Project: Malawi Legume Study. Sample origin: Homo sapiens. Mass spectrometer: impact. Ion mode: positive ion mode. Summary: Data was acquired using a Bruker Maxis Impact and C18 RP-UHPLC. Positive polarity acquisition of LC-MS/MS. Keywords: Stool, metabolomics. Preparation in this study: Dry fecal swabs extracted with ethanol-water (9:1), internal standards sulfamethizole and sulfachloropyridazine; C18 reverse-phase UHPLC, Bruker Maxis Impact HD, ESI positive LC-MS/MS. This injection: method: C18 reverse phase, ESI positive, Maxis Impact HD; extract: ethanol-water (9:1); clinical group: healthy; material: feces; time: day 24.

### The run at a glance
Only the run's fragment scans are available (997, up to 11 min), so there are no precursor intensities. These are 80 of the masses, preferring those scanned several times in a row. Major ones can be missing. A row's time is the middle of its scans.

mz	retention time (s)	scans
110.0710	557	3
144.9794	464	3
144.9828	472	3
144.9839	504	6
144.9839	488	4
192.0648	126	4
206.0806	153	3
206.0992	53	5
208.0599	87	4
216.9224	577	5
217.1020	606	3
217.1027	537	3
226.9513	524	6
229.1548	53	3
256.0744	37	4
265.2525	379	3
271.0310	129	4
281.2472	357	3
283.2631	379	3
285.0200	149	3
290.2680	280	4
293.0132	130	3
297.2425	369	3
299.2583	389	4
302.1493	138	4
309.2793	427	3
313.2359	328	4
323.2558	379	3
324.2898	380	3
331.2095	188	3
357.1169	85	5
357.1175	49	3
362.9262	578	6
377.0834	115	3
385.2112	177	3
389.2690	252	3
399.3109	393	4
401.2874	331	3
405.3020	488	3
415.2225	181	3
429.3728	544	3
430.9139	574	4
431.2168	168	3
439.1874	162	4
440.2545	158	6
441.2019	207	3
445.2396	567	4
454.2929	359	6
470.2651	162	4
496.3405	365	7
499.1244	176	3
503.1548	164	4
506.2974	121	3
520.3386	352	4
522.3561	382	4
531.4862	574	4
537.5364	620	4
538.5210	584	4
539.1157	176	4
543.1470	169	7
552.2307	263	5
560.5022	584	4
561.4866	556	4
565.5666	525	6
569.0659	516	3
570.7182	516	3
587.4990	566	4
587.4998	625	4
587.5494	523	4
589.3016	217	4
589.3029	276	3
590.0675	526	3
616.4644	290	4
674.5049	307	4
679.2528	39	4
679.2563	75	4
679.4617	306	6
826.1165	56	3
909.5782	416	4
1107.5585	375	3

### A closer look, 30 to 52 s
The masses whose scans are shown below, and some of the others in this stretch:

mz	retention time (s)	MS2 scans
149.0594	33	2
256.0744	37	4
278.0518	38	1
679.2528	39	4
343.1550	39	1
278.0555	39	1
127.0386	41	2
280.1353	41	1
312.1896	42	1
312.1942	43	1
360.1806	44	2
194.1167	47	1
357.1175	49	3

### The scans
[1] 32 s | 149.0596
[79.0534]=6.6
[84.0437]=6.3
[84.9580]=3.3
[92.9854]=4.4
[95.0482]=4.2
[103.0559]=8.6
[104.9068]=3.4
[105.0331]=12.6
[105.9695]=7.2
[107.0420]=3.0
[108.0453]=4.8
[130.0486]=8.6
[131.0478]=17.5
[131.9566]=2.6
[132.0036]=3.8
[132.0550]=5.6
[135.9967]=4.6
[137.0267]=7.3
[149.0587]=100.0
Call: C9H9O2+; most likely C9H8O2 as [M+H]+. No structure assigned.

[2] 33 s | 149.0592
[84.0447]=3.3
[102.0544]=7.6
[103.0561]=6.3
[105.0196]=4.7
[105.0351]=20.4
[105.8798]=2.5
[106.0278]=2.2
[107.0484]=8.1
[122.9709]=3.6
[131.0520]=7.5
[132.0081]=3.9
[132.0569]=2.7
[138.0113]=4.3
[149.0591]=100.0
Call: C9H9O2+; most likely C9H8O2 as [M+H]+. No structure assigned.

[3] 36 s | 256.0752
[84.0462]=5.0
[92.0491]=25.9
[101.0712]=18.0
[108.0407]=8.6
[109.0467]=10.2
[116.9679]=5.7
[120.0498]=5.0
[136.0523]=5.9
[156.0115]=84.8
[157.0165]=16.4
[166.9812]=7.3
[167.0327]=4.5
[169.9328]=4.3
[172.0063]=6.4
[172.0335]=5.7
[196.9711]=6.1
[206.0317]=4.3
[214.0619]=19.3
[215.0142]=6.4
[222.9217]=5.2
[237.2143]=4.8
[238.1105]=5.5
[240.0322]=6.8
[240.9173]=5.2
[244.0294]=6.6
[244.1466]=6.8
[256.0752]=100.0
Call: Small ions: 101.0712 C4H9N2O+, 92.0491 C6H6N+.

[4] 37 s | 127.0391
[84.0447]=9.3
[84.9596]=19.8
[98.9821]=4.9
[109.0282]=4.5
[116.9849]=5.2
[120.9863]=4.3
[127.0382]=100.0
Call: Mass differences fit H2O to 109.0282.

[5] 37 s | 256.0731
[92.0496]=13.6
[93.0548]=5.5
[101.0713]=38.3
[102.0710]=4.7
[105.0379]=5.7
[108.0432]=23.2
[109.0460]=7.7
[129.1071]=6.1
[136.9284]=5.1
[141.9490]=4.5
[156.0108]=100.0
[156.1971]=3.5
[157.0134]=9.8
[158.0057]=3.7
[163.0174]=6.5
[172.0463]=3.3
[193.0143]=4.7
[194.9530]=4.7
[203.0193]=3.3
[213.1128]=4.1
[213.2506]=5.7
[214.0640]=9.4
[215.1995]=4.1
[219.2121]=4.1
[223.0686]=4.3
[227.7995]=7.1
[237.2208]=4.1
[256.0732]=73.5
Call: C10H14N3O3S+; most likely C10H13N3O3S as [M+H]+. No structure assigned. Likely class: Benzene and substituted derivatives.
Possible structures for C10H13N3O3S [M+H]+ (probability):
- 4-amino-N-(5-oxopyrrolidin-3-yl)benzenesulfonamide, Nc1ccc(S(=O)(=O)NC2CNC(=O)C2)cc1 (10%)
- N'-(4-aminophenyl)sulfonyl-3-oxobutanimidamide, CC(=O)CC(N)=NS(=O)(=O)c1ccc(N)cc1 (8%)
- 4-amino-N-(5-methyl-2H-1,3-oxazol-3-yl)benzenesulfonamide, CC1=CN(NS(=O)(=O)c2ccc(N)cc2)CO1 (4%)
- other (78%)
Fragment ions:
- 92.0496 C6H6N+
- 101.0713 C4H9N2O+
- 105.0379 C4H9OS+
- 108.0432 C6H6NO+
- 156.0108 C6H6NO2S+
- 163.0174 C4H7N2O3S+ (loss of C6H7N)
- 214.0640 C8H12N3O2S+ (loss of C2H2O)
- 256.0732 C10H14N3O3S+ precursor

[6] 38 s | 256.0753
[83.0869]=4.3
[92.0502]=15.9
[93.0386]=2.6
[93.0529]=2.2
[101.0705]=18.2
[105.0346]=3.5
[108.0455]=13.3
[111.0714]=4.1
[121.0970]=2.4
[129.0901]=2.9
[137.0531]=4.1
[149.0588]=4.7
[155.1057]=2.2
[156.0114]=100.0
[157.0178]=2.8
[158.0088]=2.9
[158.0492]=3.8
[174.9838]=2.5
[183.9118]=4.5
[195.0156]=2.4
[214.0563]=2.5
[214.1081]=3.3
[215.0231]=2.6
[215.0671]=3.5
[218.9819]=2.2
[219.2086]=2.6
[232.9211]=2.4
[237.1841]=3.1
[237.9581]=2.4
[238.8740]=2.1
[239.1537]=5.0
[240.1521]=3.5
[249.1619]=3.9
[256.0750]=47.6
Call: C10H14N3O3S+; most likely C10H13N3O3S as [M+H]+. No structure assigned. Likely class: Benzene and substituted derivatives.
Possible structures for C10H13N3O3S [M+H]+ (probability):
- 4-amino-N-(5-oxopyrrolidin-3-yl)benzenesulfonamide, Nc1ccc(S(=O)(=O)NC2CNC(=O)C2)cc1 (10%)
- N'-(4-aminophenyl)sulfonyl-3-oxobutanimidamide, CC(=O)CC(N)=NS(=O)(=O)c1ccc(N)cc1 (8%)
- 4-amino-N-(5-methyl-2H-1,3-oxazol-3-yl)benzenesulfonamide, CC1=CN(NS(=O)(=O)c2ccc(N)cc2)CO1 (4%)
- other (78%)
Fragment ions:
- 92.0502 C6H6N+
- 101.0705 C4H9N2O+
- 108.0455 C6H6NO+
- 156.0114 C6H6NO2S+
- 256.0750 C10H14N3O3S+ precursor

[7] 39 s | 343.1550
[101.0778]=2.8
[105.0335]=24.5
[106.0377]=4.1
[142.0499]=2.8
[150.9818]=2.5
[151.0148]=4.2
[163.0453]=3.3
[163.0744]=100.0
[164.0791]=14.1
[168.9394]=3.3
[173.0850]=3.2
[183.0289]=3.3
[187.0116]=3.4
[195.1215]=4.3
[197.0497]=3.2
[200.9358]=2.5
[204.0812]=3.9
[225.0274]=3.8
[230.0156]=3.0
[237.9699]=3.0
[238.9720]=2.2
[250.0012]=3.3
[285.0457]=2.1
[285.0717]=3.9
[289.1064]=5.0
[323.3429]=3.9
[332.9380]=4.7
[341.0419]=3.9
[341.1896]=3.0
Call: [M+H]+ of C20H22O5; a weak lead is Di(propylene glycol) dibenzoate, CC(COCC(C)OC(=O)c1ccccc1)OC(=O)c1ccccc1 or something close to it. This scan alone may not settle the call.
Possible structures for C20H22O5 [M+H]+ (probability):
- Di(propylene glycol) dibenzoate, CC(COCC(C)OC(=O)c1ccccc1)OC(=O)c1ccccc1 (46%)
- 2-(2-benzoyloxypropoxy)propyl benzoate, CC(COC(=O)c1ccccc1)OCC(C)OC(=O)c1ccccc1 (8%)
- 3-(3-benzoyloxypropoxy)propyl benzoate, O=C(OCCCOCCCOC(=O)c1ccccc1)c1ccccc1 (6%)
- other (40%)
Fragment ions:
- 105.0335 C7H5O+
- 163.0744 C10H11O2+
- 289.1064 C16H17O5+ (loss of C4H6)

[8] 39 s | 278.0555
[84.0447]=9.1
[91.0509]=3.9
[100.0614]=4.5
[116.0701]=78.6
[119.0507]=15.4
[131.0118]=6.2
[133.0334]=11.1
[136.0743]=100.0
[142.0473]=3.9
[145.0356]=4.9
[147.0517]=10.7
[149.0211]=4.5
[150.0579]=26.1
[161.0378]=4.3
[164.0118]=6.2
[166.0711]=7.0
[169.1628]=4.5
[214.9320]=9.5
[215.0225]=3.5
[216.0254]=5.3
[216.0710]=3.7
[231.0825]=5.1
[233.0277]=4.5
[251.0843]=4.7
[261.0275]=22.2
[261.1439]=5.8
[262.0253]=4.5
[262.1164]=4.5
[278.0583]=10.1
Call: Elutes with scan 5, and the two masses fit one molecule, C10H13N3O3S, as [M+H]+ there and [M+Na]+ here. That would make the ion C10H13N3NaO3S+.
Fragment ions:
- 84.0447 C4H6NO+
- 116.0701 C5H10NO2+
- 136.0743 C6H11NNaO+
- 149.0211 C6H6NaO3+
- 161.0378 C5H9N2O2S+
- 262.0253 C9H9N3NaO3S+ (loss of CH4)
- 278.0583 C10H13N3NaO3S+ precursor

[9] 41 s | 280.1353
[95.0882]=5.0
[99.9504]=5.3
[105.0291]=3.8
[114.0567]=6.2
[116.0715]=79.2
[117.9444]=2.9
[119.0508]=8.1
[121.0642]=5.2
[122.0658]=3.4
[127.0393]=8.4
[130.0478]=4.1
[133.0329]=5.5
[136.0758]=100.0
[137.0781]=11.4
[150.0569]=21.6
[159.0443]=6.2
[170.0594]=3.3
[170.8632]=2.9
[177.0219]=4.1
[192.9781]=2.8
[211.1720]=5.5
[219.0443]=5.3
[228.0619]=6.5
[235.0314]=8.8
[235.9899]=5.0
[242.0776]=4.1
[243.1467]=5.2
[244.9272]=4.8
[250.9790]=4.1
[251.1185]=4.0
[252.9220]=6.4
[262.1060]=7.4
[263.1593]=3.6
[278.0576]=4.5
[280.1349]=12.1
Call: Small ions: 116.0715 C5H10NO2+. Formula candidates: C15H19FNO3+ 0.33; C18H18NO2+ 0.17.

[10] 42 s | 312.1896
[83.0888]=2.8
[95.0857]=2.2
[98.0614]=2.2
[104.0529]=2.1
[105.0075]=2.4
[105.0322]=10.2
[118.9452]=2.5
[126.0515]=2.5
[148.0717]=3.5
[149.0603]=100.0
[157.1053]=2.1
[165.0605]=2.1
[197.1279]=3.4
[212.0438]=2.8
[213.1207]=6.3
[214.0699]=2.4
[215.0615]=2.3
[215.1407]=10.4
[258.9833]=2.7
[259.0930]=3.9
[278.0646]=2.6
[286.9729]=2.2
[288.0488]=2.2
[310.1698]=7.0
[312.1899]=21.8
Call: [M+H]+ of C15H25N3O4; a weak lead is Val-pro-pro, CC(C)C(N)C(=O)N1CCCC1C(=O)N1CCCC1C(=O)O or something close to it. This scan alone may not settle the call.
Fragment ions:
- 149.0603 C9H9O2+
- 215.1407 C10H19N2O3+ (loss of C5H7NO)
- 312.1899 C15H26N3O4+ precursor

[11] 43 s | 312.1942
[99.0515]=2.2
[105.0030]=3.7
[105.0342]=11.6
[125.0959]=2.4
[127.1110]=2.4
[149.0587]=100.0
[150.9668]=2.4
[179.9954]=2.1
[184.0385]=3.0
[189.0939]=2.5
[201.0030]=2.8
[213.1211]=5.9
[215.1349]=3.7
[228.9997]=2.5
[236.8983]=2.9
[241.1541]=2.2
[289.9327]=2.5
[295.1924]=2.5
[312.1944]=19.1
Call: Tentative composition C20H26NO2+. This scan alone may not settle the call.
Fragment ions:
- 105.0342 C7H5O+
- 149.0587 C9H9O2+
- 312.1944 C20H26NO2+ precursor

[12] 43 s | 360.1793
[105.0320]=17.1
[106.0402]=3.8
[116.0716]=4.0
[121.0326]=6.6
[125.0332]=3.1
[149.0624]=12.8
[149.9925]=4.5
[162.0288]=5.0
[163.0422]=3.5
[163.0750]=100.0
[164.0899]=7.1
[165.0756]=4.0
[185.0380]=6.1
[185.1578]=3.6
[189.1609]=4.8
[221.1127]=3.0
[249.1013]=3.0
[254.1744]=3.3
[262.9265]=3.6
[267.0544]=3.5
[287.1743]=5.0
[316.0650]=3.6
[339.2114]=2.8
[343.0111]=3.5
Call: Ion formula C20H26NO5+; adduct and structure open. This scan alone may not settle the call.
Fragment ions:
- 163.0750 C10H11O2+

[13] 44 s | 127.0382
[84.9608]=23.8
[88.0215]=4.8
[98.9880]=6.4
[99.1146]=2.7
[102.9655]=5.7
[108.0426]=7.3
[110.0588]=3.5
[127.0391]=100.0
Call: Tentative composition C6H7O3+. This scan alone may not settle the call.

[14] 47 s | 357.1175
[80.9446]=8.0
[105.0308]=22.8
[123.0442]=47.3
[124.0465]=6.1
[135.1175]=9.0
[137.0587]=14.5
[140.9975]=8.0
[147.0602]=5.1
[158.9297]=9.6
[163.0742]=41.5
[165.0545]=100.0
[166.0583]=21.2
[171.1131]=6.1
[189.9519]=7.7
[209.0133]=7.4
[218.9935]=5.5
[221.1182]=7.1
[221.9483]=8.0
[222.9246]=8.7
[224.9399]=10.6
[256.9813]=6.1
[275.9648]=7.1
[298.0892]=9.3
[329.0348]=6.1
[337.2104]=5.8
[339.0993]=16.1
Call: C16H21O9+; most likely C16H20O9 as [M+H]+. No structure assigned.
Possible structures for C16H20O9 [M+H]+ (probability):
- O=C(CCc1ccc(O)c(O)c1)OC1CC(O)(C(=O)O)CC(O)C1O (21%)
- other (79%)
Fragment ions:
- 123.0442 C7H7O2+
- 135.1175 C10H15+
- 137.0587 C8H9O2+
- 163.0742 C10H11O2+
- 165.0545 C9H9O3+
- 221.1182 C13H17O3+

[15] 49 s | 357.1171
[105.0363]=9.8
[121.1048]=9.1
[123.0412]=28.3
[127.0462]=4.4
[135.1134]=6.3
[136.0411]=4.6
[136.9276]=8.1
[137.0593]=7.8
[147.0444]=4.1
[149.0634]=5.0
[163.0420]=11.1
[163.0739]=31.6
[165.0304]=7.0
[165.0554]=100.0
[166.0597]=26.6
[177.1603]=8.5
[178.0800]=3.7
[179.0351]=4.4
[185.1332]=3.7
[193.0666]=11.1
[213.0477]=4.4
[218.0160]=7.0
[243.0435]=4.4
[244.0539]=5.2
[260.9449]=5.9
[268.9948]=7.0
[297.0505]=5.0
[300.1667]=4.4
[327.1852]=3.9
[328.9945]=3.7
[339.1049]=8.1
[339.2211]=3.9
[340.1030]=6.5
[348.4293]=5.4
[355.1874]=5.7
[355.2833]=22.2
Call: Tentative composition C16H21O9+.

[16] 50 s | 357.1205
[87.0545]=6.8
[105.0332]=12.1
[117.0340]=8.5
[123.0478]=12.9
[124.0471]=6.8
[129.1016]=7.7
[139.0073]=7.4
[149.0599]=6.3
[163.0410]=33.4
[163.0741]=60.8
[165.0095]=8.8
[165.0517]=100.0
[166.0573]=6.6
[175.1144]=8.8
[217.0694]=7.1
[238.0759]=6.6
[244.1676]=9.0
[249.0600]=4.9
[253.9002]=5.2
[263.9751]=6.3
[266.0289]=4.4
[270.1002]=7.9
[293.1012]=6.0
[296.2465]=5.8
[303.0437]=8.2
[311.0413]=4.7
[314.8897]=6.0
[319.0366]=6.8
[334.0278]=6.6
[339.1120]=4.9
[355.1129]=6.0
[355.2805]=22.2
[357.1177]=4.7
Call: Tentative composition C16H21O9+. This scan alone may not settle the call. Some main peaks are unassigned, so the spectrum may be mixed.

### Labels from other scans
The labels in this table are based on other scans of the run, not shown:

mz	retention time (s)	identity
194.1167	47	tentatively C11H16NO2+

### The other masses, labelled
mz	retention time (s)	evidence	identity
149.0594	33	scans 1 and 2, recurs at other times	probably C9H8O2 [M+H]+ (perhaps background, or a peak's tail)
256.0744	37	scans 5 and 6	probably C10H13N3O3S [M+H]+
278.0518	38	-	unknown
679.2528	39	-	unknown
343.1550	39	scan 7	tentatively Di(propylene glycol) dibenzoate or an isomer, C20H22O5 [M+H]+, usually a lab contaminant
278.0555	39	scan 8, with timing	probably [M+Na]+ of the molecule that gives 256.0744 (C10H13N3O3S)
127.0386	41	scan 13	tentatively C6H7O3+
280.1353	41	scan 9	unknown
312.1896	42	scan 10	tentatively Val-pro-pro or an isomer, C15H25N3O4 [M+H]+
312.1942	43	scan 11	tentatively C20H26NO2+
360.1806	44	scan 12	probably C20H26NO5+
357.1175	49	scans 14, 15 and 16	probably C16H20O9 [M+H]+

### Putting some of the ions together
- At 37 s, 2 masses probably come from one molecule, C10H13N3O3S: 256.0744 [M+H]+ and 278.0555 [M+Na]+.